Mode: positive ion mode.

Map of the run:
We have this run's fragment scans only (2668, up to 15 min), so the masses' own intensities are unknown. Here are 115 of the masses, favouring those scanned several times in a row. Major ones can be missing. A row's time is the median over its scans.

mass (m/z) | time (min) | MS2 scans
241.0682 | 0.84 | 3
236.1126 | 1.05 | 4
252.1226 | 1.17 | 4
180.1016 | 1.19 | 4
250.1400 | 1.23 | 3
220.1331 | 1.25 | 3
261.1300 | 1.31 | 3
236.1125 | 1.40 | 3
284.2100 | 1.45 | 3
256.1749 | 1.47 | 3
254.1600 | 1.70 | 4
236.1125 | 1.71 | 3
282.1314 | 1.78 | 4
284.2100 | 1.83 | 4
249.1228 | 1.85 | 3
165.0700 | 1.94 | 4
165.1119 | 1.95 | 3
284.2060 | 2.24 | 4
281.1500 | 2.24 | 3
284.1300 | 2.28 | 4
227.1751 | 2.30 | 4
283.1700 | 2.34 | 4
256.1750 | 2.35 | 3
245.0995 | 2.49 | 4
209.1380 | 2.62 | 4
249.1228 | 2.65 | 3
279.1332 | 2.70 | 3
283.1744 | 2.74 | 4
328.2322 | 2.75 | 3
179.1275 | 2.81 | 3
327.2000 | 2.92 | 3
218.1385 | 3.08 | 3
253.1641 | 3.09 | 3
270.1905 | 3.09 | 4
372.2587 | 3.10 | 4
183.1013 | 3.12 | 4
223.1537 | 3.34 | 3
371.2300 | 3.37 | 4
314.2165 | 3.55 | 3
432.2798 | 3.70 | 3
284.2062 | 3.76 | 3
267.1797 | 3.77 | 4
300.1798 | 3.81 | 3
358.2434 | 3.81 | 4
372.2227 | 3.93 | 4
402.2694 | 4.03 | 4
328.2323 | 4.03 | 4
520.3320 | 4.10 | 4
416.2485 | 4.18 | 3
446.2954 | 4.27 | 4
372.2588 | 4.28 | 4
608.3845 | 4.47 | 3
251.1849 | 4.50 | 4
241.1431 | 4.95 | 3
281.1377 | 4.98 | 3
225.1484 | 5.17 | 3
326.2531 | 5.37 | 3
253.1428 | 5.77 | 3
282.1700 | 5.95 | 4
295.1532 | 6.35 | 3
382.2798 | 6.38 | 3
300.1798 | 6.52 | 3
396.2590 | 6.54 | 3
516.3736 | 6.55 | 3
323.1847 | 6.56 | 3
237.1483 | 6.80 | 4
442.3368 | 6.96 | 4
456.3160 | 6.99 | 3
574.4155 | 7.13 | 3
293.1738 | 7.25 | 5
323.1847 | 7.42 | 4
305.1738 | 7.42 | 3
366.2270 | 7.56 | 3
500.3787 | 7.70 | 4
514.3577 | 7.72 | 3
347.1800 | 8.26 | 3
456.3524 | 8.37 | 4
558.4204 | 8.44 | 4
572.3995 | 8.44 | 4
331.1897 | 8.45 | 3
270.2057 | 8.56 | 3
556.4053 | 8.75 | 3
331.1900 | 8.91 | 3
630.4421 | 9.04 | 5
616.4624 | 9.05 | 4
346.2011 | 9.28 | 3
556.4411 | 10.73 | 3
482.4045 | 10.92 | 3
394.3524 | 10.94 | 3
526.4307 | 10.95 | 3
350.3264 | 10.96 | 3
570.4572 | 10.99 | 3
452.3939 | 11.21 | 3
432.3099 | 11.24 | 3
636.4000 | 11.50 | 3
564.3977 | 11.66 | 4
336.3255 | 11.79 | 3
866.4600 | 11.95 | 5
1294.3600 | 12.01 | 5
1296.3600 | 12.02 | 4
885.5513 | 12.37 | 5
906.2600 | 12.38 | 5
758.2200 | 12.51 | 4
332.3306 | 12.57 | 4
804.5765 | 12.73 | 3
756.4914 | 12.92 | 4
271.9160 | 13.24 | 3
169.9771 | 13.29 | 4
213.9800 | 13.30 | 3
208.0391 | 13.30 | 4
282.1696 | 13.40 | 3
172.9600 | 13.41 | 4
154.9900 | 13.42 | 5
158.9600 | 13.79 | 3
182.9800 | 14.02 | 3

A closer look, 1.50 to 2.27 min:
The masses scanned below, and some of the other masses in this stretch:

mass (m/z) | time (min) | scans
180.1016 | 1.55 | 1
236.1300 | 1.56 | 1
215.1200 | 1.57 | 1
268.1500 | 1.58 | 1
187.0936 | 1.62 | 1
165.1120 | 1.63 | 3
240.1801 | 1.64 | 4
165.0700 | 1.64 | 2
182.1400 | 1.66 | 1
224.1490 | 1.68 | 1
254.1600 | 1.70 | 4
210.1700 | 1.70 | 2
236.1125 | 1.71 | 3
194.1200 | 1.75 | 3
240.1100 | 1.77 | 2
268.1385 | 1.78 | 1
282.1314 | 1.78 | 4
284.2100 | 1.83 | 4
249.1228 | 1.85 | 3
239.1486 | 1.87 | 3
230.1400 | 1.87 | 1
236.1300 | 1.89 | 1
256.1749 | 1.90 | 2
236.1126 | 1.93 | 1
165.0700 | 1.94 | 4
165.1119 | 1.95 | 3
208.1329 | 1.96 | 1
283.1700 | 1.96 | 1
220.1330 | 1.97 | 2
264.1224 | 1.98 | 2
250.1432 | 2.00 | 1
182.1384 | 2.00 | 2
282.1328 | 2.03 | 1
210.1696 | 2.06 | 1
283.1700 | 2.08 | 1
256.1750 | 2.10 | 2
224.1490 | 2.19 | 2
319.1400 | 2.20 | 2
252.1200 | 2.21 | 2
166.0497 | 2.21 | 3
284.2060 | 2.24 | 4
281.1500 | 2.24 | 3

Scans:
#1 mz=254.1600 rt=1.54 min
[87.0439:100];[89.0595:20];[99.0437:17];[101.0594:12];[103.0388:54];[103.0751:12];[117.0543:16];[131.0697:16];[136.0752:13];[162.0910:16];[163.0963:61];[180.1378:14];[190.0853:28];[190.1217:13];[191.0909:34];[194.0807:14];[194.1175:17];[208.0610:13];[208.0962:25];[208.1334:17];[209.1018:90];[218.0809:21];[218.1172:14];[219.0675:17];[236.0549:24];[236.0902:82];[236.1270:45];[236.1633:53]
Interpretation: Likely formula C10H20O6 ([M+NH4]+, ion C10H24NO6+).
Peak formulas, by exact mass: 209.1018 = C8H17O6+ (loss of C2H7N) | 191.0909 = C8H15O5+ | 163.0963 = C7H15O4+ (loss of C3H9NO2) | 131.0697 = C6H11O3+ | 117.0543 = C5H9O3+ | 103.0751 = C5H11O2+ (loss of C5H13NO4) | 103.0388 = C4H7O3+ | 101.0594 = C5H9O2+ | 99.0437 = C5H7O2+ | 89.0595 = C4H9O2+ (loss of C6H15NO4) | 87.0439 = C4H7O2+

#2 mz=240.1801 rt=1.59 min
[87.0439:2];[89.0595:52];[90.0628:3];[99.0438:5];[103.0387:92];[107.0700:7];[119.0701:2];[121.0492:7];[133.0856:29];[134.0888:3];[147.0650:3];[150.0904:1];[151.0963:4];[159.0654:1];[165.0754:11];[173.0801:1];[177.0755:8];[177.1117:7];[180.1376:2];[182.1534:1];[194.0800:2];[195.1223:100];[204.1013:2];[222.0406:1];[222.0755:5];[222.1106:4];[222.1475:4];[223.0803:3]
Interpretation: Likely formula C10H22O5 ([M+NH4]+, ion C10H26NO5+).
Peak formulas, by exact mass: 195.1223 = C8H19O5+ (loss of C2H7N) | 177.1117 = C8H17O4+ | 151.0963 = C6H15O4+ (loss of C4H11NO) | 121.0492 = C4H9O4+ | 107.0700 = C4H11O3+ (loss of C6H15NO2) | 103.0387 = C4H7O3+ | 99.0438 = C5H7O2+ | 89.0595 = C4H9O2+

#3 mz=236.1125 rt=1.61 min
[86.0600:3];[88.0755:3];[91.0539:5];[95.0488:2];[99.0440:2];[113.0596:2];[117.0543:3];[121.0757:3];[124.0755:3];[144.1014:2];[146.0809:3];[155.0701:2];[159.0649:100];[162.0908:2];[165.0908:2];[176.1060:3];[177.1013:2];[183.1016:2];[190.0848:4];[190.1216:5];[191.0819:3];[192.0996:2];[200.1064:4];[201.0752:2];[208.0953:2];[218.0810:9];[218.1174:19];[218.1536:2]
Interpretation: [M+NH4]+ of C9H14O6, probably triacetin, CC(=O)OCC(COC(C)=O)OC(C)=O.
Chance of each structure for C9H14O6 [M+NH4]+: 0.79 triacetin, CC(=O)OCC(COC(C)=O)OC(C)=O | 0.04 1,1-diacetyloxypropan-2-yl acetate, CC(=O)OC(C)C(OC(C)=O)OC(C)=O | 0.17 other
Peak formulas, by exact mass: 159.0649 = C7H11O4+ (loss of C2H7NO2) | 91.0539 = C7H7+

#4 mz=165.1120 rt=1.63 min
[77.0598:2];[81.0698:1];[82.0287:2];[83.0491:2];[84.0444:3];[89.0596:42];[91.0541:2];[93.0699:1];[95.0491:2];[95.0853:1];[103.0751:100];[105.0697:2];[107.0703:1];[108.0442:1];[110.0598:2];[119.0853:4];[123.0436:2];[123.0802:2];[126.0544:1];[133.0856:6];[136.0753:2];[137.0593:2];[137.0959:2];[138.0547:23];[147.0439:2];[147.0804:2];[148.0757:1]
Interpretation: [M+H]+ of C7H16O4, probably Triethylene glycol monomethyl ether, COCCOCCOCCO. Class: Organooxygen compounds.
Chance of each structure for C7H16O4 [M+H]+: 0.75 Triethylene glycol monomethyl ether, COCCOCCOCCO | 0.25 other
Peak formulas, by exact mass: 103.0751 = C5H11O2+ (*CCOCCOC) | 89.0596 = C4H9O2+ (loss of C3H8O2)

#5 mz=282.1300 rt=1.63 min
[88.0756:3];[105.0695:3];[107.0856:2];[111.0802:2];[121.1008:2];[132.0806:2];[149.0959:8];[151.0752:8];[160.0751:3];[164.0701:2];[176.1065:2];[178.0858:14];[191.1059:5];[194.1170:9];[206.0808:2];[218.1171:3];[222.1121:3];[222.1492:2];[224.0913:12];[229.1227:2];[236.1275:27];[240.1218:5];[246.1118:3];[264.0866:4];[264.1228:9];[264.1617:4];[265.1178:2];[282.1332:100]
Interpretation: By mass alone: 132.0806 C9H10N+, 111.0802 C7H11O+, 107.0856 C8H11+, 105.0695 C8H9+, 88.0756 C4H10NO+. No confident formula. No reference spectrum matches.

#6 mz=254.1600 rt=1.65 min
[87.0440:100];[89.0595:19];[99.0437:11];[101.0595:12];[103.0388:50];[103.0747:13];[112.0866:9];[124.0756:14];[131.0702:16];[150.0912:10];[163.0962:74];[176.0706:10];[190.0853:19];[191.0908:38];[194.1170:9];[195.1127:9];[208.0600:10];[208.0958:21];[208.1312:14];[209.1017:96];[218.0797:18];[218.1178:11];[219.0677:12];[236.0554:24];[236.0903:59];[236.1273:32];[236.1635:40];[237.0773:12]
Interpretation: Likely formula C10H20O6 ([M+NH4]+, ion C10H24NO6+).
Peak formulas, by exact mass: 209.1017 = C8H17O6+ (loss of C2H7N) | 191.0908 = C8H15O5+ | 163.0962 = C7H15O4+ (loss of C3H9NO2) | 150.0912 = C9H12NO+ | 131.0702 = C6H11O3+ | 103.0747 = C5H11O2+ (loss of C5H13NO4) | 103.0388 = C4H7O3+ | 101.0595 = C5H9O2+ | 99.0437 = C5H7O2+ | 89.0595 = C4H9O2+ (loss of C6H15NO4) | 87.0440 = C4H7O2+

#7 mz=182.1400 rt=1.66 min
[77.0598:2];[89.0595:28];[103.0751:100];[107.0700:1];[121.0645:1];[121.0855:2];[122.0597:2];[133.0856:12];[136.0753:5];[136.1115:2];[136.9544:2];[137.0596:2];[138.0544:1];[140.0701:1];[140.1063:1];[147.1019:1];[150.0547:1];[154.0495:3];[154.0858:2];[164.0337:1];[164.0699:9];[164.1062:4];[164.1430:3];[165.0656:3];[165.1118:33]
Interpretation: By mass alone: 165.1118 C7H17O4+. No confident formula. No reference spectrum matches.

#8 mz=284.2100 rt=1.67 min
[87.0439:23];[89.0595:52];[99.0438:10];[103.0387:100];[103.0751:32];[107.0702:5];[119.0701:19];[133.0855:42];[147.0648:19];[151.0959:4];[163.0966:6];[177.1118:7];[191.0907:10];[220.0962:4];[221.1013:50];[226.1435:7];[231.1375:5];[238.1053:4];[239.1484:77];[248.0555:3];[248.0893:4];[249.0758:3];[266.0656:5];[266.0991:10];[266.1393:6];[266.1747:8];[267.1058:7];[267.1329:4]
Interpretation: No confident formula. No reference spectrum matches.

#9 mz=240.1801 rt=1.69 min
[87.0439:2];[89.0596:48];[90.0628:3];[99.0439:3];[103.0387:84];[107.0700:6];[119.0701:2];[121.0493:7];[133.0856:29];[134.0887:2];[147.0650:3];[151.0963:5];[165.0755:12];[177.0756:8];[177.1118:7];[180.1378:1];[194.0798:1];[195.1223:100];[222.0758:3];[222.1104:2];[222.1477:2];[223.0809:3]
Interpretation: Likely formula C10H22O5 ([M+NH4]+, ion C10H26NO5+).
Peak formulas, by exact mass: 195.1223 = C8H19O5+ (loss of C2H7N) | 177.1118 = C8H17O4+ | 151.0963 = C6H15O4+ (loss of C4H11NO) | 121.0493 = C4H9O4+ | 107.0700 = C4H11O3+ (loss of C6H15NO2) | 103.0387 = C4H7O3+ | 89.0596 = C4H9O2+

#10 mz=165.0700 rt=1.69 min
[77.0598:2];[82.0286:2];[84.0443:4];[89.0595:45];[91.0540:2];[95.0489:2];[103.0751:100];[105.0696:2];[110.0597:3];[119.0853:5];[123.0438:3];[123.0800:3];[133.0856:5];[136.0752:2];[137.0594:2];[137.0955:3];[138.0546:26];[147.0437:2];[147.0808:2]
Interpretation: By mass alone: 103.0751 C5H11O2+, 89.0595 C4H9O2+. No confident formula. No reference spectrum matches.

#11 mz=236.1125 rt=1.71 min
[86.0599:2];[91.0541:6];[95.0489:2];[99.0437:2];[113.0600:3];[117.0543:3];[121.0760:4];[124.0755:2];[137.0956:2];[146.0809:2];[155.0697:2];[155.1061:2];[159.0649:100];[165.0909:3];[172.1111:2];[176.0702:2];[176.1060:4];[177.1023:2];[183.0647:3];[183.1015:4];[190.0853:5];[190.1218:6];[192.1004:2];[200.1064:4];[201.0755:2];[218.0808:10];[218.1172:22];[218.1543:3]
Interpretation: [M+NH4]+ of C9H14O6, probably triacetin, CC(=O)OCC(COC(C)=O)OC(C)=O.
Chance of each structure for C9H14O6 [M+NH4]+: 0.79 triacetin, CC(=O)OCC(COC(C)=O)OC(C)=O | 0.04 1,1-diacetyloxypropan-2-yl acetate, CC(=O)OC(C)C(OC(C)=O)OC(C)=O | 0.17 other
Peak formulas, by exact mass: 159.0649 = C7H11O4+ (loss of C2H7NO2) | 91.0541 = C7H7+

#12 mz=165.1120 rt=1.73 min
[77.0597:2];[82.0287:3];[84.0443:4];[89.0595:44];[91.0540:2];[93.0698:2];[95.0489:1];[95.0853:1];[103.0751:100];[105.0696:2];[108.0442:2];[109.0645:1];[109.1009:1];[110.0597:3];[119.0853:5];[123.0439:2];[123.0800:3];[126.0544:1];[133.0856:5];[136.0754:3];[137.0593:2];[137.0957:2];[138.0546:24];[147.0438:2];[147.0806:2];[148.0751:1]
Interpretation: [M+H]+ of C7H16O4, probably Triethylene glycol monomethyl ether, COCCOCCOCCO. Class: Organooxygen compounds.
Chance of each structure for C7H16O4 [M+H]+: 0.75 Triethylene glycol monomethyl ether, COCCOCCOCCO | 0.25 other
Peak formulas, by exact mass: 103.0751 = C5H11O2+ (*CCOCCOC) | 89.0595 = C4H9O2+ (loss of C3H8O2)

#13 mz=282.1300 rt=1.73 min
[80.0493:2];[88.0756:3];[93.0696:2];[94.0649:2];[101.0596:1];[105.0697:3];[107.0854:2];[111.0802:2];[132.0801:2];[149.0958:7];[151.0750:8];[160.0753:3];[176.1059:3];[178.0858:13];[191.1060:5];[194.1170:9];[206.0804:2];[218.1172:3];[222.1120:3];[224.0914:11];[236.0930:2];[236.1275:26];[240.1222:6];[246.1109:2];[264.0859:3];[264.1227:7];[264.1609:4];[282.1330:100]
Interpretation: By mass alone: 132.0801 C9H10N+, 111.0802 C7H11O+, 107.0854 C8H11+, 105.0697 C8H9+, 101.0596 C5H9O2+, 94.0649 C6H8N+, 93.0696 C7H9+, 88.0756 C4H10NO+, 80.0493 C5H6N+. No confident formula. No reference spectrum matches.

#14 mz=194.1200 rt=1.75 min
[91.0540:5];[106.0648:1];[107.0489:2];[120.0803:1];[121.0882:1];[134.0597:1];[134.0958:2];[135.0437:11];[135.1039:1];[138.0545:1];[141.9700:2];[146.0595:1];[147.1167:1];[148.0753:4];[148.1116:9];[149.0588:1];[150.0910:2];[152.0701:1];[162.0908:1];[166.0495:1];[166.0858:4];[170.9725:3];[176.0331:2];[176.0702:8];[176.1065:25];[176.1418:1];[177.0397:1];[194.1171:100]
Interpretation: Likely formula C11H15NO2 ([M+H]+, ion C11H16NO2+).
Peak formulas, by exact mass: 194.1171 = C11H16NO2+ (precursor) | 176.1065 = C11H14NO+ (loss of H2O) | 166.0858 = C9H12NO2+ (loss of C2H4) | 162.0908 = C10H12NO+ (loss of CH4O) | 152.0701 = C8H10NO2+ (loss of C3H6) | 150.0910 = C9H12NO+ (loss of C2H4O) | 148.1116 = C10H14N+ (loss of CH2O2) | 148.0753 = C9H10NO+ (loss of C2H6O) | 135.0437 = C8H7O2+ (loss of C3H9N) | 134.0958 = C9H12N+ (loss of C2H4O2) | 107.0489 = C7H7O+ (loss of C4H9NO) | 91.0540 = C7H7+ (loss of C4H9NO2)

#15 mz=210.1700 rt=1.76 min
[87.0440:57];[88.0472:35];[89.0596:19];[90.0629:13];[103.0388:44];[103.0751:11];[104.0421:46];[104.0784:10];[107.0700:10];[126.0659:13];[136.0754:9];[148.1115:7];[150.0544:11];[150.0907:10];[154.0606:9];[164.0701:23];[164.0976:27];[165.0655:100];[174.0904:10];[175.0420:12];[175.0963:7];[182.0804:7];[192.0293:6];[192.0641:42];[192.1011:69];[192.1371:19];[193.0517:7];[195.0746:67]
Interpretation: By mass alone: 107.0700 C4H11O3+. No confident formula. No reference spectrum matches.

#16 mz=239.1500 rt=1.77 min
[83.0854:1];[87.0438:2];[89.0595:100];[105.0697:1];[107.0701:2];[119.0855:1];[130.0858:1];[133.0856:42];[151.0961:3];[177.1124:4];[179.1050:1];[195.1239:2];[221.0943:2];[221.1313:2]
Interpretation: By mass alone: 89.0595 C4H9O2+. No confident formula. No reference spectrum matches.

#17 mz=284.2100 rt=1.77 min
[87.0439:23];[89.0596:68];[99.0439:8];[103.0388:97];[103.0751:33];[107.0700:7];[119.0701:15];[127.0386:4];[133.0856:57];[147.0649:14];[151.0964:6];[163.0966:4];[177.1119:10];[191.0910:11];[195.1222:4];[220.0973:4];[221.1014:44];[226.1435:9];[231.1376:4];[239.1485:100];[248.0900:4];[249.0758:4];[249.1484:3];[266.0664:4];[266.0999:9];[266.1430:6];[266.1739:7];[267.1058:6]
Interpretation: No confident formula. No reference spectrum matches.

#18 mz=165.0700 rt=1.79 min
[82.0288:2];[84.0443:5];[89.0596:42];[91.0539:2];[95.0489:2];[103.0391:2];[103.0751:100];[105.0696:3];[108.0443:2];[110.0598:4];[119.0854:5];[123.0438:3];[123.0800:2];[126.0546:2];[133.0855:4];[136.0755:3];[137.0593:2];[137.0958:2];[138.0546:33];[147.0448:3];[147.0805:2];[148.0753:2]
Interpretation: By mass alone: 103.0751 C5H11O2+, 89.0596 C4H9O2+. No confident formula. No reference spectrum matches.

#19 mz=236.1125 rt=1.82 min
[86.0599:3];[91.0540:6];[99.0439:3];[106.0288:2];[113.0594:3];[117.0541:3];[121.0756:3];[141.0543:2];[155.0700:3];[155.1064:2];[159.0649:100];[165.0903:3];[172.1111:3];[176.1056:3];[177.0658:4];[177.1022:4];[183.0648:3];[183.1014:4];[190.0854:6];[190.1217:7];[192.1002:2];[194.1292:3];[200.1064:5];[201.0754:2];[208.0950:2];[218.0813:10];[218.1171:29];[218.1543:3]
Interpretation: [M+NH4]+ of C9H14O6, probably triacetin, CC(=O)OCC(COC(C)=O)OC(C)=O.
Chance of each structure for C9H14O6 [M+NH4]+: 0.78 triacetin, CC(=O)OCC(COC(C)=O)OC(C)=O | 0.04 1,1-diacetyloxypropan-2-yl acetate, CC(=O)OC(C)C(OC(C)=O)OC(C)=O | 0.18 other
Peak formulas, by exact mass: 159.0649 = C7H11O4+ (loss of C2H7NO2) | 91.0540 = C7H7+

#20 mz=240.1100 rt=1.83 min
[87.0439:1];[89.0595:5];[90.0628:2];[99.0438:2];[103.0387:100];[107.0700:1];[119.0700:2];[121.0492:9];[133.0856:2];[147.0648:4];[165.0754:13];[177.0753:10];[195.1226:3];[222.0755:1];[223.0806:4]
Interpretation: By mass alone: 103.0387 C4H7O3+. No confident formula. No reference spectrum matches.

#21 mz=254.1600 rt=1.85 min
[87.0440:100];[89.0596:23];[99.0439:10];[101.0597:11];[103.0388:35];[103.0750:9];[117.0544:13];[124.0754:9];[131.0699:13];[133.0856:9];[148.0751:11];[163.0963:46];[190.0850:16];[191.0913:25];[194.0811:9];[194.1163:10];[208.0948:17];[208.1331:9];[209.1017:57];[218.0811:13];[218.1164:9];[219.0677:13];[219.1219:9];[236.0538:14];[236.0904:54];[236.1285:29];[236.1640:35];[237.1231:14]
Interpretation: Likely formula C10H20O6 ([M+NH4]+, ion C10H24NO6+).
Peak formulas, by exact mass: 219.1219 = C10H19O5+ (loss of H2O + NH3) | 209.1017 = C8H17O6+ (loss of C2H7N) | 191.0913 = C8H15O5+ | 163.0963 = C7H15O4+ (loss of C3H9NO2) | 131.0699 = C6H11O3+ | 117.0544 = C5H9O3+ | 103.0750 = C5H11O2+ (loss of C5H13NO4) | 103.0388 = C4H7O3+ | 101.0597 = C5H9O2+ | 99.0439 = C5H7O2+ | 89.0596 = C4H9O2+ (loss of C6H15NO4) | 87.0440 = C4H7O2+

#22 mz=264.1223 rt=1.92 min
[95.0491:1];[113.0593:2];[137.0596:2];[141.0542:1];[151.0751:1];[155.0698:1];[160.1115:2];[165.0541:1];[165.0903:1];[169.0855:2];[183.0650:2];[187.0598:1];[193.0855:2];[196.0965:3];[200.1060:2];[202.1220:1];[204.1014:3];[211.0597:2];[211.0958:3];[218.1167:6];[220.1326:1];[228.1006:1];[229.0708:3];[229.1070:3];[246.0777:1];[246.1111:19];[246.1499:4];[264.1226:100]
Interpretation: Composition C14H18NO4+; not identified further.
Peak formulas, by exact mass: 264.1226 = C14H18NO4+ (precursor) | 246.1111 = C14H16NO3+ (loss of H2O) | 228.1006 = C14H14NO2+ (loss of 2 H2O) | 220.1326 = C13H18NO2+ (loss of CO2) | 218.1167 = C13H16NO2+ (loss of CH2O2) | 211.0958 = C11H15O4+ (loss of C3H3N) | 204.1014 = C12H14NO2+ (loss of C2H4O2) | 202.1220 = C13H16NO+ (loss of CH2O3) | 200.1060 = C13H14NO+ (loss of CH2O2 + H2O) | 196.0965 = C10H14NO3+ (loss of C4H4O) | 193.0855 = C11H13O3+ (loss of C3H5NO) | 183.0650 = C9H11O4+ (loss of C5H7N) | 169.0855 = C9H13O3+ (loss of C5H5NO) | 165.0903 = C10H13O2+ (loss of C4H5NO2) | 165.0541 = C9H9O3+ (loss of C5H9NO) | 160.1115 = C11H14N+ (loss of C3H4O4) | 155.0698 = C8H11O3+ (loss of C6H7NO) | 151.0751 = C9H11O2+ (loss of C5H7NO2) | 141.0542 = C7H9O3+ (loss of C7H9NO) | 137.0596 = C8H9O2+ (loss of C6H9NO2) | 113.0593 = C6H9O2+ (loss of C8H9NO2) | 95.0491 = C6H7O+ (loss of C8H11NO3)

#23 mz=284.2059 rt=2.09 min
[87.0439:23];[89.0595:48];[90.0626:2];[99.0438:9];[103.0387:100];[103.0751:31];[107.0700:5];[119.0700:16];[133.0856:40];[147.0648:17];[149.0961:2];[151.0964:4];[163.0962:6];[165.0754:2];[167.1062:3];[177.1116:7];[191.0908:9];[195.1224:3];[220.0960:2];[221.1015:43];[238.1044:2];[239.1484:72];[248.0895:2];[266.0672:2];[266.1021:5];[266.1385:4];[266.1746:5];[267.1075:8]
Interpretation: Likely formula C12H26O6 ([M+NH4]+, ion C12H30NO6+).
Peak formulas, by exact mass: 239.1484 = C10H23O6+ (loss of C2H7N) | 147.0648 = C6H11O4+ | 119.0700 = C5H11O3+ | 107.0700 = C4H11O3+ (loss of C8H19NO3) | 103.0751 = C5H11O2+ | 103.0387 = C4H7O3+ | 99.0438 = C5H7O2+ | 89.0595 = C4H9O2+ | 87.0439 = C4H7O2+

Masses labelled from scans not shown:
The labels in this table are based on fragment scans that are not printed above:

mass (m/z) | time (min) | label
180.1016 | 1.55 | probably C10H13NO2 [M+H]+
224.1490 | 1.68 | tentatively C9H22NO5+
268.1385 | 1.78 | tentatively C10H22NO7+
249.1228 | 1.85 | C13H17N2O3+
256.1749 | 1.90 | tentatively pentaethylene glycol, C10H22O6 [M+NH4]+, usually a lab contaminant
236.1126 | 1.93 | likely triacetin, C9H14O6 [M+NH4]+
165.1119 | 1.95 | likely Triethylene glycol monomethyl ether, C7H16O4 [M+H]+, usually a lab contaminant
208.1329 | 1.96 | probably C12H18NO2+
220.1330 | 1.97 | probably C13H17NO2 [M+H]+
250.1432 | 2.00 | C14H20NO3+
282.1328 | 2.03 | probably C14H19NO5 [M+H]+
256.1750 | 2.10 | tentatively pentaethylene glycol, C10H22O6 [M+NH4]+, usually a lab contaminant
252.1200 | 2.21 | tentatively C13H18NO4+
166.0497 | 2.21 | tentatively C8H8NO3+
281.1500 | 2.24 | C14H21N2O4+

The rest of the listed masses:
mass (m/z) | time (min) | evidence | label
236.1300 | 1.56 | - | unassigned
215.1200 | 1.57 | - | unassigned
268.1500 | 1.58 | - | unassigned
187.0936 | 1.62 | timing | probably [M+Na]+ of the molecule that gives 165.1120 (likely Triethylene glycol monomethyl ether), usually a lab contaminant
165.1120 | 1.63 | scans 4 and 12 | likely Triethylene glycol monomethyl ether, C7H16O4 [M+H]+, usually a lab contaminant
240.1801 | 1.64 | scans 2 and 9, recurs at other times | probably C10H22O5 [M+NH4]+ (perhaps background, or a peak's tail)
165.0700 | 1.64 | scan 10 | unassigned
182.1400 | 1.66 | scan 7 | unassigned
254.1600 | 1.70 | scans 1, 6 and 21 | probably C10H20O6 [M+NH4]+
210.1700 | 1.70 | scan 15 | unassigned
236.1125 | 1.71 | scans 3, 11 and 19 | likely triacetin, C9H14O6 [M+NH4]+
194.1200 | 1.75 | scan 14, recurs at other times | probably C11H15NO2 [M+H]+ (perhaps background, or a peak's tail)
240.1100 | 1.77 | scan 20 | unassigned
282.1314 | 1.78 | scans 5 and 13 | unassigned
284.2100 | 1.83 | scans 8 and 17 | unassigned
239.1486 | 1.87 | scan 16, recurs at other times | unassigned (perhaps background, or a peak's tail)
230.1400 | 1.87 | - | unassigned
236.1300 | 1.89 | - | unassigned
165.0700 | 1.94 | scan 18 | unassigned
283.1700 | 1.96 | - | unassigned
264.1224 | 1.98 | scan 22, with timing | probably [M+H-H2O]+ of the molecule that gives 282.1328 (C14H19NO5)
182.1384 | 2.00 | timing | probably [M+NH4]+ of the molecule that gives 165.1119 (likely Triethylene glycol monomethyl ether), usually a lab contaminant
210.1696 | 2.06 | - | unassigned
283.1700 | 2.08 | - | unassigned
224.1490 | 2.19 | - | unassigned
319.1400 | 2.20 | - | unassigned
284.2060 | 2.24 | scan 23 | probably C12H26O6 [M+NH4]+, in a PEG-type series, so probably a contaminant

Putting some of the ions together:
- At 1.63 min, 2 masses probably come from one molecule, likely Triethylene glycol monomethyl ether (C7H16O4), usually a lab contaminant: 165.1120 [M+H]+ and 187.0936 [M+Na]+.
- At 1.95 min, 2 masses probably come from one molecule, likely Triethylene glycol monomethyl ether (C7H16O4), usually a lab contaminant: 165.1119 [M+H]+ and 182.1384 [M+NH4]+.
- At 2.03 min, 2 masses probably come from one molecule, C14H19NO5: 282.1328 [M+H]+ and 264.1224 [M+H-H2O]+.